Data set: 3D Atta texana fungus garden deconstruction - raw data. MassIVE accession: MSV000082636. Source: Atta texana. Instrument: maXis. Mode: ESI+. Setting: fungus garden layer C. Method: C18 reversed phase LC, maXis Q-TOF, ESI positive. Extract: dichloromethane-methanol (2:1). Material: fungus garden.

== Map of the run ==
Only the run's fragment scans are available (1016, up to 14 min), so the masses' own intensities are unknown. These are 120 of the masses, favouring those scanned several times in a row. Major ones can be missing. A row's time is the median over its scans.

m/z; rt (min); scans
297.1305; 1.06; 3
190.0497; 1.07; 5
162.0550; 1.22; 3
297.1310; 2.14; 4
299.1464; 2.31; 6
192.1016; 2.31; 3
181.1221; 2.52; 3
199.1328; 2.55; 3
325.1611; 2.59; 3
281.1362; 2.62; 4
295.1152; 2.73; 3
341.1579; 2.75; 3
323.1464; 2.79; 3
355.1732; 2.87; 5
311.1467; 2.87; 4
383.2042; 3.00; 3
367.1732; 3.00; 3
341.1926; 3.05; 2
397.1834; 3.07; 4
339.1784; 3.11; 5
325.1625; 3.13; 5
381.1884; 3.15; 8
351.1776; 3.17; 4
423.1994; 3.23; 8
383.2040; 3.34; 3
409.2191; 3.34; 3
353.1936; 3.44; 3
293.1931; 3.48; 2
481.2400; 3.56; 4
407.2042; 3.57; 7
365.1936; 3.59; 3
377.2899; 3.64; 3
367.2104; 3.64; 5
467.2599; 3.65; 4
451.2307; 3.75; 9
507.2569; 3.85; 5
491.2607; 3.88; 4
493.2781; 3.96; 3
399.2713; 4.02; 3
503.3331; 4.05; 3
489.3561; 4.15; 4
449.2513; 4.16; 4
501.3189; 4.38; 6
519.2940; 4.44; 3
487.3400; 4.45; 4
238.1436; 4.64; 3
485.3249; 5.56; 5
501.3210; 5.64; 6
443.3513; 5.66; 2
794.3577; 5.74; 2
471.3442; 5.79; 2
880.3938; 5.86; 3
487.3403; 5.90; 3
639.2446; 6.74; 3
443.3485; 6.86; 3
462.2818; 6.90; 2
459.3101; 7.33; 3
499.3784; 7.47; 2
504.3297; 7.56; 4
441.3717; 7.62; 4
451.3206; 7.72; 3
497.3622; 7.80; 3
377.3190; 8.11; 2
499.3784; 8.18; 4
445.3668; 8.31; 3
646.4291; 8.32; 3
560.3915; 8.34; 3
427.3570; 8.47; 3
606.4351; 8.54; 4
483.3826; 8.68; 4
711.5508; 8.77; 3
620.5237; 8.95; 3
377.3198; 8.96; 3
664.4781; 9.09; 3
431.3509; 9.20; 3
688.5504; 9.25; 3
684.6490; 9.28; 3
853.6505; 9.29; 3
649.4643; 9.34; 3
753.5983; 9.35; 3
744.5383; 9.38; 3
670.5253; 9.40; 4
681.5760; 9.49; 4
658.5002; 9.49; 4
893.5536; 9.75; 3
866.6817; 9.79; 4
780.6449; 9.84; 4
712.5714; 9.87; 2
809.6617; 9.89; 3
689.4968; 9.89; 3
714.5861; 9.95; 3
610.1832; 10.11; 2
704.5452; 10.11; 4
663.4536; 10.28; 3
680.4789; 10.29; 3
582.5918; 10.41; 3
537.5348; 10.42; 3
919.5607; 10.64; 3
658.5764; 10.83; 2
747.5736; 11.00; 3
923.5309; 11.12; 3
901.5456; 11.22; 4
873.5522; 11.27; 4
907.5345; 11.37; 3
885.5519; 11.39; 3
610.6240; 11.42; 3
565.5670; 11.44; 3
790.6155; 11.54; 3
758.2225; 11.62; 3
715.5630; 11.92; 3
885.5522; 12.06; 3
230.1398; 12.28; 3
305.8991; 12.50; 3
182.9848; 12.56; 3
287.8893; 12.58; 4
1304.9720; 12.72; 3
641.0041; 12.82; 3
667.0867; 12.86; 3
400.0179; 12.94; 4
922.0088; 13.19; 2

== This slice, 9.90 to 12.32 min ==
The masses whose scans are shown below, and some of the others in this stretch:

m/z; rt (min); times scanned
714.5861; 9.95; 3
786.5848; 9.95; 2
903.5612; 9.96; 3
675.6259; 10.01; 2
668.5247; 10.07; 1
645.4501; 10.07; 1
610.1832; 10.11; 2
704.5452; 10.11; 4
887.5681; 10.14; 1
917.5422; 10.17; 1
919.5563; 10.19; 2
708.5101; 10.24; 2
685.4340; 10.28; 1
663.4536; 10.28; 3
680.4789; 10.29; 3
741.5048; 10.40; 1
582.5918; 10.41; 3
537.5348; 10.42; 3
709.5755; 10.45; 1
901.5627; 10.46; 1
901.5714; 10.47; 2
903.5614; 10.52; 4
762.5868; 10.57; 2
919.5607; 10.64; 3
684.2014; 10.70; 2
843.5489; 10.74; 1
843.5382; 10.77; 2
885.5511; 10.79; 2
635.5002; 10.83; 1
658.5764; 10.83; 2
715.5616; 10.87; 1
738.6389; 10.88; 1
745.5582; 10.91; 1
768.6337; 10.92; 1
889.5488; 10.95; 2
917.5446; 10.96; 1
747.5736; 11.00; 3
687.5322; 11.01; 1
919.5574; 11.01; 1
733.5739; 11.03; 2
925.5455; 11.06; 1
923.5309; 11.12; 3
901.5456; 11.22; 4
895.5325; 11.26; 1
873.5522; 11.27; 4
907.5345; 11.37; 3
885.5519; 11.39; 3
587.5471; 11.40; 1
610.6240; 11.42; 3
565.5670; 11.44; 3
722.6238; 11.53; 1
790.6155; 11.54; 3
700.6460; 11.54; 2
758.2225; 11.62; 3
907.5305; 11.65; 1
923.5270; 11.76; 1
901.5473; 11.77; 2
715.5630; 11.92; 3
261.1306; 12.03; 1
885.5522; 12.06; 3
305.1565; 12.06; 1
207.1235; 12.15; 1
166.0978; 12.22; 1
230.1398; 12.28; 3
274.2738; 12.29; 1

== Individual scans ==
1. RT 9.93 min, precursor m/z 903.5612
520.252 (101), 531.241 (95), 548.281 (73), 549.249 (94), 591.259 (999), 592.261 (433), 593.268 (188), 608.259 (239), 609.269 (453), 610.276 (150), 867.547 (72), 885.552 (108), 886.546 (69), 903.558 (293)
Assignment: C55H75N4O7+; most likely C55H74N4O7 as [M+H]+. No structure assigned. (p = 0.87). Class: Tetrapyrroles and derivatives.
Fragment ions:
531.241 C33H31N4O3+
548.281 C36H38NO4+
549.249 C33H33N4O4+
591.259 C35H35N4O5+
609.269 C35H37N4O6+
610.276 C35H38N4O6+•
885.552 C55H73N4O6+
903.558 C55H75N4O7+ (precursor)

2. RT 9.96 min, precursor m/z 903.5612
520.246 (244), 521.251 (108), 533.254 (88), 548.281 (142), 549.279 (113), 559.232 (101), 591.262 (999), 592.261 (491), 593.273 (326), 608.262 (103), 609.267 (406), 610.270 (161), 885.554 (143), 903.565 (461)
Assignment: C55H75N4O7+; most likely C55H74N4O7 as [M+H]+. No structure assigned. (p = 0.86). Class: Tetrapyrroles and derivatives.
Fragment ions:
548.281 C36H38NO4+
559.232 C34H31N4O4+
591.262 C35H35N4O5+
593.273 C35H37N4O5+
608.262 C37H38NO7+
609.267 C35H37N4O6+
885.554 C55H73N4O6+
903.565 C55H75N4O7+ (precursor)

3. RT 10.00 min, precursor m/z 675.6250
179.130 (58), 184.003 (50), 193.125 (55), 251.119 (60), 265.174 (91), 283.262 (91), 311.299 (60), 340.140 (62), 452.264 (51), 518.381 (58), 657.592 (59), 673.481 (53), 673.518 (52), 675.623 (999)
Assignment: Best ion formula, uncertain: C42H84NaO4+. Another ion of the same compound would help confirm this.

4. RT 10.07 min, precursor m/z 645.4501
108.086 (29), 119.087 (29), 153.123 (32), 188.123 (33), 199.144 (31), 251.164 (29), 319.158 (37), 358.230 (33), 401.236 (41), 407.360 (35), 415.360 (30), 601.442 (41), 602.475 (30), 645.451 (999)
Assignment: Best ion formula, uncertain: C40H62NaO5+. Another ion of the same compound would help confirm this.

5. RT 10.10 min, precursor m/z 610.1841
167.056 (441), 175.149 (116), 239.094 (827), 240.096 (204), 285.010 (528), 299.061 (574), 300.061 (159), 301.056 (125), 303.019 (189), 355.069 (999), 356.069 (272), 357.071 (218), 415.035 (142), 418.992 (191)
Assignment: Likely siloxane background ion. A better scan would help confirm this. (p = 0.93)

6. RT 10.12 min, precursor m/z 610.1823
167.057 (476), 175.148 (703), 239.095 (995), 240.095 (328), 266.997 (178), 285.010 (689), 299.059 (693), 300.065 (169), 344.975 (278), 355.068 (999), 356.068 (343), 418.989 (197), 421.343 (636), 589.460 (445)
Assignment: Likely siloxane background ion. A better scan would help confirm this. (p = 0.93)

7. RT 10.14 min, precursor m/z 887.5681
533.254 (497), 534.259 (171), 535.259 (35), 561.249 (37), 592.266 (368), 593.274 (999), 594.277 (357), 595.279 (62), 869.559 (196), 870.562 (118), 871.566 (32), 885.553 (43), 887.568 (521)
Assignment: C55H75N4O6+; most likely C55H74N4O6 as [M+H]+. No structure assigned. (p = 0.98).
Fragment ions:
533.254 C33H33N4O3+
592.266 C37H38NO6+
593.274 C35H37N4O5+
869.559 C55H73N4O5+
870.562 C55H74N4O5+•
887.568 C55H75N4O6+ (precursor)

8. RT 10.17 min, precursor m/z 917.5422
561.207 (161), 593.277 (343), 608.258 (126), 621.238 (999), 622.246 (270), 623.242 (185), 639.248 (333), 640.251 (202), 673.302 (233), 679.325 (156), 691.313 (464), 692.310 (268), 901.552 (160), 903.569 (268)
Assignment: C55H73N4O8+; most likely C55H72N4O8 as [M+H]+. No structure assigned. A better scan would help confirm this. (p = 0.73).
Fragment ions:
593.277 C35H37N4O5+
621.238 C37H35NO8+•
639.248 C35H35N4O8+
640.251 C35H36N4O8+•
673.302 C40H41N4O6+
679.325 C42H47O8+
691.313 C40H43N4O7+
692.310 C41H44N2O8+•

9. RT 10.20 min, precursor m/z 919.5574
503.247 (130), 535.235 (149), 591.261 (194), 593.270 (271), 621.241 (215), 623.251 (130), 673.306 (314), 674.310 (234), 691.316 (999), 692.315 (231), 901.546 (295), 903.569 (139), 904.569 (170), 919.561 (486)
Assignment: Neutral losses: H2O to 901.546.

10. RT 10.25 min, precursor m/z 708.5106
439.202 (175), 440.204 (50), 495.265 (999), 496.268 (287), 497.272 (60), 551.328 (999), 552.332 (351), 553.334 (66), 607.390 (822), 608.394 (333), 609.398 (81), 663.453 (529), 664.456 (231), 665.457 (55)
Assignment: Neutral losses: C2H7N to 663.453. Ranked ion formulas (unconfirmed): C37H76NO7P2+ 0.10.

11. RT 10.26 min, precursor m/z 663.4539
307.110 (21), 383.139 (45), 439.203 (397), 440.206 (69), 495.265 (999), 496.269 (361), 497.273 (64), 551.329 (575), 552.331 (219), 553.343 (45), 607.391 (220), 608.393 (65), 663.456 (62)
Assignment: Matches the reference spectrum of Tris(2,4-di-tert-butylphenyl)phosphate. Formula C42H63O4P, ion [M+H]+, structure CC(C)(C)c1ccc(OP(=O)(Oc2ccc(C(C)(C)C)cc2C(C)(C)C)Oc2ccc(C(C)(C)C)cc2C(C)(C)C)c(C(C)(C)C)c1. Compound class: Organic acids and derivatives > Organic phosphoric acids and derivatives.
Fragment ions:
383.139 C22H24O4P+
439.203 C26H32O4P+
495.265 C30H40O4P+
551.329 C34H48O4P+
607.391 C38H56O4P+
663.456 C42H64O4P+ (precursor)

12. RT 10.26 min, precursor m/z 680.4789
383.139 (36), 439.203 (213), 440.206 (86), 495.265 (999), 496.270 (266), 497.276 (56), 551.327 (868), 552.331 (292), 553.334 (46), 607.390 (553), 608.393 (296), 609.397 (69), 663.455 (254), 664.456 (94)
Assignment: Comes out with scan 11, and together they fit one molecule, C42H63O4P, as [M+H]+ there and [M+NH4]+ here. [M+NH4]+ of C42H63O4P, probably Tris(2,4-di-tert-butylphenyl)phosphate, CC(C)(C)c1ccc(OP(=O)(Oc2ccc(C(C)(C)C)cc2C(C)(C)C)Oc2ccc(C(C)(C)C)cc2C(C)(C)C)c(C(C)(C)C)c1. (p = 0.80). Class: Organic phosphoric acids and derivatives.
Fragment ions:
439.203 C26H32O4P+
495.265 C30H40O4P+
551.327 C34H48O4P+
607.390 C38H56O4P+
663.455 C42H64O4P+
Possible structures for C42H63O4P [M+NH4]+ (probability):
Tris(2,4-di-tert-butylphenyl)phosphate, CC(C)(C)c1ccc(OP(=O)(Oc2ccc(C(C)(C)C)cc2C(C)(C)C)Oc2ccc(C(C)(C)C)cc2C(C)(C)C)c(C(C)(C)C)c1 (0.80)
other (0.20)

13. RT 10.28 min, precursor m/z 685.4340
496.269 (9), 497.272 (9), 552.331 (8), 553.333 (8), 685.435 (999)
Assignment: Comes out with scan 11, and the two masses fit one molecule, C42H63O4P, as [M+H]+ there and [M+Na]+ here. That would make the ion C42H63NaO4P+.

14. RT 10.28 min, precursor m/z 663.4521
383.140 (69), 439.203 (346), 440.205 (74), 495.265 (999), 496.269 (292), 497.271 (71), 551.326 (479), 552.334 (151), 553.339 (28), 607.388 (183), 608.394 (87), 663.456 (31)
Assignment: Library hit: Tris(2,4-di-tert-butylphenyl)phosphate; C42H63O4P; [M+H]+; CC(C)(C)c1ccc(OP(=O)(Oc2ccc(C(C)(C)C)cc2C(C)(C)C)Oc2ccc(C(C)(C)C)cc2C(C)(C)C)c(C(C)(C)C)c1.
Fragment ions:
383.140 C22H24O4P+
439.203 C26H32O4P+
495.265 C30H40O4P+
551.326 C34H48O4P+
552.334 C34H49O4P+•
607.388 C38H56O4P+
663.456 C42H64O4P+ (precursor)

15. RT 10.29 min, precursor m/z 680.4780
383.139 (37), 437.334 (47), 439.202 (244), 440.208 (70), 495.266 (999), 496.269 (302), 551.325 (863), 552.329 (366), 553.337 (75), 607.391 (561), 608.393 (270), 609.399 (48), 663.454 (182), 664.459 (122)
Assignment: Elutes with scan 11, and together they fit one molecule, C42H63O4P, as [M+H]+ there and [M+NH4]+ here. [M+NH4]+ of C42H63O4P, probably Tris(2,4-di-tert-butylphenyl)phosphate, CC(C)(C)c1ccc(OP(=O)(Oc2ccc(C(C)(C)C)cc2C(C)(C)C)Oc2ccc(C(C)(C)C)cc2C(C)(C)C)c(C(C)(C)C)c1. (p = 0.80). Class: Organic phosphoric acids and derivatives.
Fragment ions:
439.202 C26H32O4P+
495.266 C30H40O4P+
607.391 C38H56O4P+
663.454 C42H64O4P+
664.459 C42H65O4P+•
Possible structures for C42H63O4P [M+NH4]+ (probability):
Tris(2,4-di-tert-butylphenyl)phosphate, CC(C)(C)c1ccc(OP(=O)(Oc2ccc(C(C)(C)C)cc2C(C)(C)C)Oc2ccc(C(C)(C)C)cc2C(C)(C)C)c(C(C)(C)C)c1 (0.80)
other (0.20)

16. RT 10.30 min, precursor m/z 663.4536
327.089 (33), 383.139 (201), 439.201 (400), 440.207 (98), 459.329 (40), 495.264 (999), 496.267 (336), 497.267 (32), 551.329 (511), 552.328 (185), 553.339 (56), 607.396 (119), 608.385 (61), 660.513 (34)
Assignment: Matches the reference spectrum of Tris(2,4-di-tert-butylphenyl)phosphate. Formula C42H63O4P, ion [M+H]+, structure CC(C)(C)c1ccc(OP(=O)(Oc2ccc(C(C)(C)C)cc2C(C)(C)C)Oc2ccc(C(C)(C)C)cc2C(C)(C)C)c(C(C)(C)C)c1. Belongs to Organic phosphoric acids and derivatives.
Fragment ions:
383.139 C22H24O4P+
439.201 C26H32O4P+
495.264 C30H40O4P+
551.329 C34H48O4P+

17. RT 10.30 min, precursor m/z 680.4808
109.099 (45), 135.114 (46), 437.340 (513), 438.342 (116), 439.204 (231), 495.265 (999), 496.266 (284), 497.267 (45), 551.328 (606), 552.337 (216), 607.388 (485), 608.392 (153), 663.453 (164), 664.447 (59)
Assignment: Comes out with scan 11, and the two masses fit one molecule, C42H63O4P, as [M+H]+ there and [M+NH4]+ here. [M+NH4]+ of C42H63O4P; best candidate, uncertain: Tris(2,4-di-tert-butylphenyl)phosphate, CC(C)(C)c1ccc(OP(=O)(Oc2ccc(C(C)(C)C)cc2C(C)(C)C)Oc2ccc(C(C)(C)C)cc2C(C)(C)C)c(C(C)(C)C)c1. (p = 0.64).
Fragment ions:
439.204 C26H32O4P+
495.265 C30H40O4P+
551.328 C34H48O4P+
552.337 C34H49O4P+•
607.388 C38H56O4P+
663.453 C42H64O4P+
664.447 C41H63NO4P+
Possible structures for C42H63O4P [M+NH4]+ (probability):
Tris(2,4-di-tert-butylphenyl)phosphate, CC(C)(C)c1ccc(OP(=O)(Oc2ccc(C(C)(C)C)cc2C(C)(C)C)Oc2ccc(C(C)(C)C)cc2C(C)(C)C)c(C(C)(C)C)c1 (0.64)
tris(3,5-ditert-butylphenyl) phosphate, CC(C)(C)c1cc(OP(=O)(Oc2cc(C(C)(C)C)cc(C(C)(C)C)c2)Oc2cc(C(C)(C)C)cc(C(C)(C)C)c2)cc(C(C)(C)C)c1 (0.09)
tris(2,5-ditert-butylphenyl) phosphate, CC(C)(C)c1ccc(C(C)(C)C)c(OP(=O)(Oc2cc(C(C)(C)C)ccc2C(C)(C)C)Oc2cc(C(C)(C)C)ccc2C(C)(C)C)c1 (0.04)
other (0.23)

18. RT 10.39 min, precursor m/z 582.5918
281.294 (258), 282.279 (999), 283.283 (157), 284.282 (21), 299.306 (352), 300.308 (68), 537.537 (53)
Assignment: Likely N-[2-(hexadecanoylamino)ethyl]octadecanamide, CCCCCCCCCCCCCCCCCC(=O)NCCNC(=O)CCCCCCCCCCCCCCC or a close isomer (C36H72N2O2, [M+NH4]+). (p = 0.71).
Fragment ions:
281.294 C18H37N2+
282.279 C18H36NO+
299.306 C18H39N2O+
537.537 C34H69N2O2+

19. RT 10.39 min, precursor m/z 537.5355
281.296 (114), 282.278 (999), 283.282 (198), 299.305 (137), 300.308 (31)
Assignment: [M+H]+ of C34H68N2O2; a weak lead is N-[2-(hexadecanoylamino)ethyl]hexadecanamide, CCCCCCCCCCCCCCCC(=O)NCCNC(=O)CCCCCCCCCCCCCCC or something close to it. (p = 0.68).
Fragment ions:
281.296 C18H37N2+
282.278 C18H36NO+
299.305 C18H39N2O+

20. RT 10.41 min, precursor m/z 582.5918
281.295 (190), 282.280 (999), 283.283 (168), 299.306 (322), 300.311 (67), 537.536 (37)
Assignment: Likely N-[2-(hexadecanoylamino)ethyl]octadecanamide, CCCCCCCCCCCCCCCCCC(=O)NCCNC(=O)CCCCCCCCCCCCCCC or a close isomer (C36H72N2O2, [M+NH4]+). (p = 0.71).
Fragment ions:
281.295 C18H37N2+
282.280 C18H36NO+
299.306 C18H39N2O+

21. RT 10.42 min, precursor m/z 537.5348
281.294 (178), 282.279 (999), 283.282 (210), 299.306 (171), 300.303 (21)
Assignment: [M+H]+ of C34H68N2O2; a weak lead is N-[2-(hexadecanoylamino)ethyl]hexadecanamide, CCCCCCCCCCCCCCCC(=O)NCCNC(=O)CCCCCCCCCCCCCCC or something close to it. (p = 0.68). Class: Fatty Acyls.
Fragment ions:
281.294 C18H37N2+
282.279 C18H36NO+
299.306 C18H39N2O+

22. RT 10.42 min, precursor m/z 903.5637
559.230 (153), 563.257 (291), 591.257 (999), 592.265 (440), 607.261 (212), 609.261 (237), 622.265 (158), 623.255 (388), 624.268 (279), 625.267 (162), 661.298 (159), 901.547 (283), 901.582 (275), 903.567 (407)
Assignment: Best ion formula, uncertain: C55H75N4O7+. (p = 0.55). Class: Tetrapyrroles and derivatives.
Fragment ions:
559.230 C31H33N3O7+•
591.257 C35H35N4O5+
592.265 C35H36N4O5+•
609.261 C36H37N2O7+
622.265 C37H38N2O7+•
624.268 C36H38N3O7+
625.267 C35H37N4O7+
661.298 C39H41N4O6+
903.567 C55H75N4O7+ (precursor)

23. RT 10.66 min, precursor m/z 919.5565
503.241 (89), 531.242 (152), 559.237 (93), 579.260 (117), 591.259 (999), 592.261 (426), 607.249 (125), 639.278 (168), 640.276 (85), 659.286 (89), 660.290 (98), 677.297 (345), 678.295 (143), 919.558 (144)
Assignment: Best ion formula, uncertain: C55H75N4O8+. Another ion of the same compound would help confirm this. (p = 0.62).
Fragment ions:
531.242 C26H35N4O8+
579.260 C34H35N4O5+
591.259 C35H35N4O5+
639.278 C36H39N4O7+
677.297 C39H41N4O7+
678.295 C40H42N2O8+•
919.558 C55H75N4O8+ (precursor)

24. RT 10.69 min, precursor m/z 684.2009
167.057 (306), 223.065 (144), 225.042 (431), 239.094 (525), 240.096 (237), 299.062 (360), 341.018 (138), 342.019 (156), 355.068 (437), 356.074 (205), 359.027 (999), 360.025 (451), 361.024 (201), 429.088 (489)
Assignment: Likely siloxane background ion. (p = 0.95)

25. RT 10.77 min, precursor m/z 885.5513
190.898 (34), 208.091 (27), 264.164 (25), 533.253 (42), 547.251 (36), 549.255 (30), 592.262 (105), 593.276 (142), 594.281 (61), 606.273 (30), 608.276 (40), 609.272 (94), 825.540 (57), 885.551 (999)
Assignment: Best ion formula, uncertain: C55H73N4O6+. (p = 0.79).
Fragment ions:
533.253 C33H33N4O3+
593.276 C35H37N4O5+
606.273 C37H38N2O6+•
608.276 C36H38N3O6+
609.272 C35H37N4O6+
825.540 C54H71N3O4+•
885.551 C55H73N4O6+ (precursor)
Possible structures for C55H72N4O6 [M+H]+ (probability):
CC=C1c2cc3[nH]c4c(c3C)C(=O)C(C(=O)OC)=c4c3nc(cc4[nH]c(cc(n2)C1C)c(=C(C)O)c4C)C(C)C3CCC(=O)OCC=C(C)CCCC(C)CCCC(C)CCC=C(C)C (0.17)
CCC1c2cc3[nH]c4c(c3C)C(=O)C(C(=O)OC)=c4c3nc(cc4[nH]c(cc(n2)C1C)c(=C(C)O)c4C)C(C)C3CCC(=O)OCC=C(C)CCCC(C)CCC=C(C)CCC=C(C)C (0.13)
CC=C1c2cc3[nH]c4c(c5nc(cc6[nH]c(cc(n2)C1C)c(C(C)=O)c6C)C(C)C5CCC(=O)OCC=C(C)CCCC(C)CCCC(C)CCC=C(C)C)C(C(=O)OC)=C(O)c4c3C (0.12)
Pheophytin-b, C=Cc1c(C)c2cc3nc(c4c5[nH]c(cc6nc(cc1[nH]2)C(C=O)=C6CC)c(C)c5C(=O)C4C(=O)OC)C(CCC(=O)OCC=C(C)CCCC(C)CCCC(C)CCCC(C)C)C3C (0.06)
other (0.52)

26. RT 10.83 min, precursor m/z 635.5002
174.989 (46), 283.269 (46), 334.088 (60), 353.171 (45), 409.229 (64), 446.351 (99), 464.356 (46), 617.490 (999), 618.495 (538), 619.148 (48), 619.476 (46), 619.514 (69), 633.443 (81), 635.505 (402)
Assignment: Best ion formula, uncertain: C40H68NaO4+. (p = 0.64).
Fragment ions:
353.171 C20H26NaO4+
617.490 C40H66NaO3+
618.495 C40H67NaO3+•
635.505 C40H68NaO4+ (precursor)

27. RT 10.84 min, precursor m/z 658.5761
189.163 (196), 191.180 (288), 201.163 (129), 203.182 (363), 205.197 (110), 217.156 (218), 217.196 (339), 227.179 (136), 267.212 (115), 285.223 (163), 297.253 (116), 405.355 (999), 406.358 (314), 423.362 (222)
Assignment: Best ion formula, uncertain: C42H76NO4+. A better scan would help confirm this. Some main peaks are unassigned, so the spectrum may be mixed.

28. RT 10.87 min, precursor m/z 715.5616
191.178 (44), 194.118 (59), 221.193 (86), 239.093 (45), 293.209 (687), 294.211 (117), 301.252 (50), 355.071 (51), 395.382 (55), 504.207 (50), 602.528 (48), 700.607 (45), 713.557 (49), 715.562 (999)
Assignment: Best ion formula, uncertain: C46H76NaO4+. A better scan would help confirm this. (p = 0.72).
Fragment ions:
293.209 C16H30NaO3+
301.252 C21H33O+

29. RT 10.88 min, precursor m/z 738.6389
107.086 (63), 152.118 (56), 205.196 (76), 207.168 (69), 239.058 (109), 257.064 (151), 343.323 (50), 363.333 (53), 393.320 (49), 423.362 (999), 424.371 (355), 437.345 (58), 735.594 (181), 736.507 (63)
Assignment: Best ion formula, uncertain: C48H84NO4+. Another ion of the same compound would help confirm this. (p = 0.59).
Fragment ions:
107.086 C8H11+
423.362 C30H47O+
424.371 C30H48O+•

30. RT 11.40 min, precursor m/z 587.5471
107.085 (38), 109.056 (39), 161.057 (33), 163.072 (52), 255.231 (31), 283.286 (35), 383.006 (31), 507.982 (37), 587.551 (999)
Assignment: Ion formula C36H72N2NaO2+; adduct and structure open. Another ion of the same compound would help confirm this. (p = 0.98).
Fragment ions:
107.085 C8H11+
163.072 C8H12NaO2+
255.231 C16H31O2+
587.551 C36H72N2NaO2+ (precursor)

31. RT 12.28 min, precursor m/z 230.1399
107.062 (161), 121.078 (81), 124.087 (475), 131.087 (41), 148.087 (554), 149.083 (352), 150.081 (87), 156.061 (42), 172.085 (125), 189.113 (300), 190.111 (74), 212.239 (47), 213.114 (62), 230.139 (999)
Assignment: Ion formula C12H16N5+; adduct and structure open. (p = 1.00). Class: Diazines.
Fragment ions:
124.087 C6H10N3+
148.087 C8H10N3+
149.083 C7H9N4+
189.113 C10H13N4+
213.114 C12H13N4+
230.139 C12H16N5+ (precursor)

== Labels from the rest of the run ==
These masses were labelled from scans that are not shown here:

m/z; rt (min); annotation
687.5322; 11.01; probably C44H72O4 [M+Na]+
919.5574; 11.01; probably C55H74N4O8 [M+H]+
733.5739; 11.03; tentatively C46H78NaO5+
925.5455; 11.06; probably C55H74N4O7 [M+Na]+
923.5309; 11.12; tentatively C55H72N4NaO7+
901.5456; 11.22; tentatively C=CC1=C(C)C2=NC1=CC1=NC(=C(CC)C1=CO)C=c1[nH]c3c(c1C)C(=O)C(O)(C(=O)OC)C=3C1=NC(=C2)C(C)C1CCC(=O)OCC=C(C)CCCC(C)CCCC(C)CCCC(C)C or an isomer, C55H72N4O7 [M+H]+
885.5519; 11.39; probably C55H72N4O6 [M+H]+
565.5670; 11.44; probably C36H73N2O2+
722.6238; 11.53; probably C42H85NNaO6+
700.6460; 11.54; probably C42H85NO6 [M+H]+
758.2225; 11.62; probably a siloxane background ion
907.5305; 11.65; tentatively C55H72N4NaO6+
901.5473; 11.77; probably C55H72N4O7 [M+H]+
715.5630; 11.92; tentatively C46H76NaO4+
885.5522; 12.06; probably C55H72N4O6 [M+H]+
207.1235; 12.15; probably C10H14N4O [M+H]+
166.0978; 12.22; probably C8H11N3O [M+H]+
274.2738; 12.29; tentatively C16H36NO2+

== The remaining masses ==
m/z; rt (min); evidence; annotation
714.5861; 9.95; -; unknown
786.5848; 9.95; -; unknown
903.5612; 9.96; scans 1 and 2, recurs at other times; probably C55H74N4O7 [M+H]+ (perhaps background, or a peak's tail)
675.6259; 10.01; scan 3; tentatively C42H84NaO4+
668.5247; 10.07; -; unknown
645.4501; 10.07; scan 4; tentatively C40H62NaO5+
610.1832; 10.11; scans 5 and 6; probably a siloxane background ion
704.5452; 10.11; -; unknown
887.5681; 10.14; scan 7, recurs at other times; probably C55H74N4O6 [M+H]+ (perhaps background, or a peak's tail)
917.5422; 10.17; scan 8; probably C55H72N4O8 [M+H]+
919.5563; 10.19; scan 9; unknown
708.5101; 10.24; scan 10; unknown
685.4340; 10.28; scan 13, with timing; probably [M+Na]+ of the molecule that gives 663.4536 (putatively Tris(2,4-di-tert-butylphenyl)phosphate), usually a lab contaminant
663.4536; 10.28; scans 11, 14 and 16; putatively Tris(2,4-di-tert-butylphenyl)phosphate, C42H63O4P [M+H]+, usually a lab contaminant
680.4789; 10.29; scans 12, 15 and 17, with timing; probably [M+NH4]+ of the molecule that gives 663.4536 (putatively Tris(2,4-di-tert-butylphenyl)phosphate), usually a lab contaminant
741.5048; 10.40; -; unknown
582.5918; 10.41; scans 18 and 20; likely N-[2-(hexadecanoylamino)ethyl]octadecanamide or an isomer, C36H72N2O2 [M+NH4]+, usually a lab contaminant
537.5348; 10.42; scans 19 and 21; tentatively N-[2-(hexadecanoylamino)ethyl]hexadecanamide or an isomer, C34H68N2O2 [M+H]+, usually a lab contaminant
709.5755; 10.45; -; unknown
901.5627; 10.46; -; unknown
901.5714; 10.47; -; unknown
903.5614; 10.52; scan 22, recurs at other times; tentatively C55H75N4O7+ (perhaps background, or a peak's tail)
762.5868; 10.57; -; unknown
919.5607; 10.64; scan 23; tentatively C55H75N4O8+
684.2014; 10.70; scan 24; probably a siloxane background ion
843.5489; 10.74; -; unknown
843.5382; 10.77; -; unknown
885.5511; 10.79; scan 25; tentatively C55H73N4O6+
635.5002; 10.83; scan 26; tentatively C40H68NaO4+
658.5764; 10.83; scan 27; tentatively C42H76NO4+ (the spectrum may be mixed)
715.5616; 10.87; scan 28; tentatively C46H76NaO4+
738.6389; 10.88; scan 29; tentatively C48H84NO4+
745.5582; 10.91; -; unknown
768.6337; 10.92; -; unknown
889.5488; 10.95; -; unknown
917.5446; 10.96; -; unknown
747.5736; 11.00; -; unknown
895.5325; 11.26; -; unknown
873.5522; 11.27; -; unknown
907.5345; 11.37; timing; probably [M+Na]+ of the molecule that gives 885.5519 (C55H72N4O6)
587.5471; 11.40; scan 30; probably C36H72N2NaO2+
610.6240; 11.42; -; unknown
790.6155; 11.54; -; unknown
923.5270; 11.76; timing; probably [M+Na]+ of the molecule that gives 901.5473 (C55H72N4O7)
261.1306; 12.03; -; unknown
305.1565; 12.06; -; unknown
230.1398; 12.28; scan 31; C12H16N5+

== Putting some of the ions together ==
- At 10.28 min, 3 masses probably come from one molecule, putatively Tris(2,4-di-tert-butylphenyl)phosphate (C42H63O4P), usually a lab contaminant: 663.4536 [M+H]+, 685.4340 [M+Na]+ and 680.4789 [M+NH4]+.
- At 11.39 min, 2 masses probably come from one molecule, C55H72N4O6: 885.5519 [M+H]+ and 907.5345 [M+Na]+.
- At 11.77 min, 2 masses probably come from one molecule, C55H72N4O7: 901.5473 [M+H]+ and 923.5270 [M+Na]+.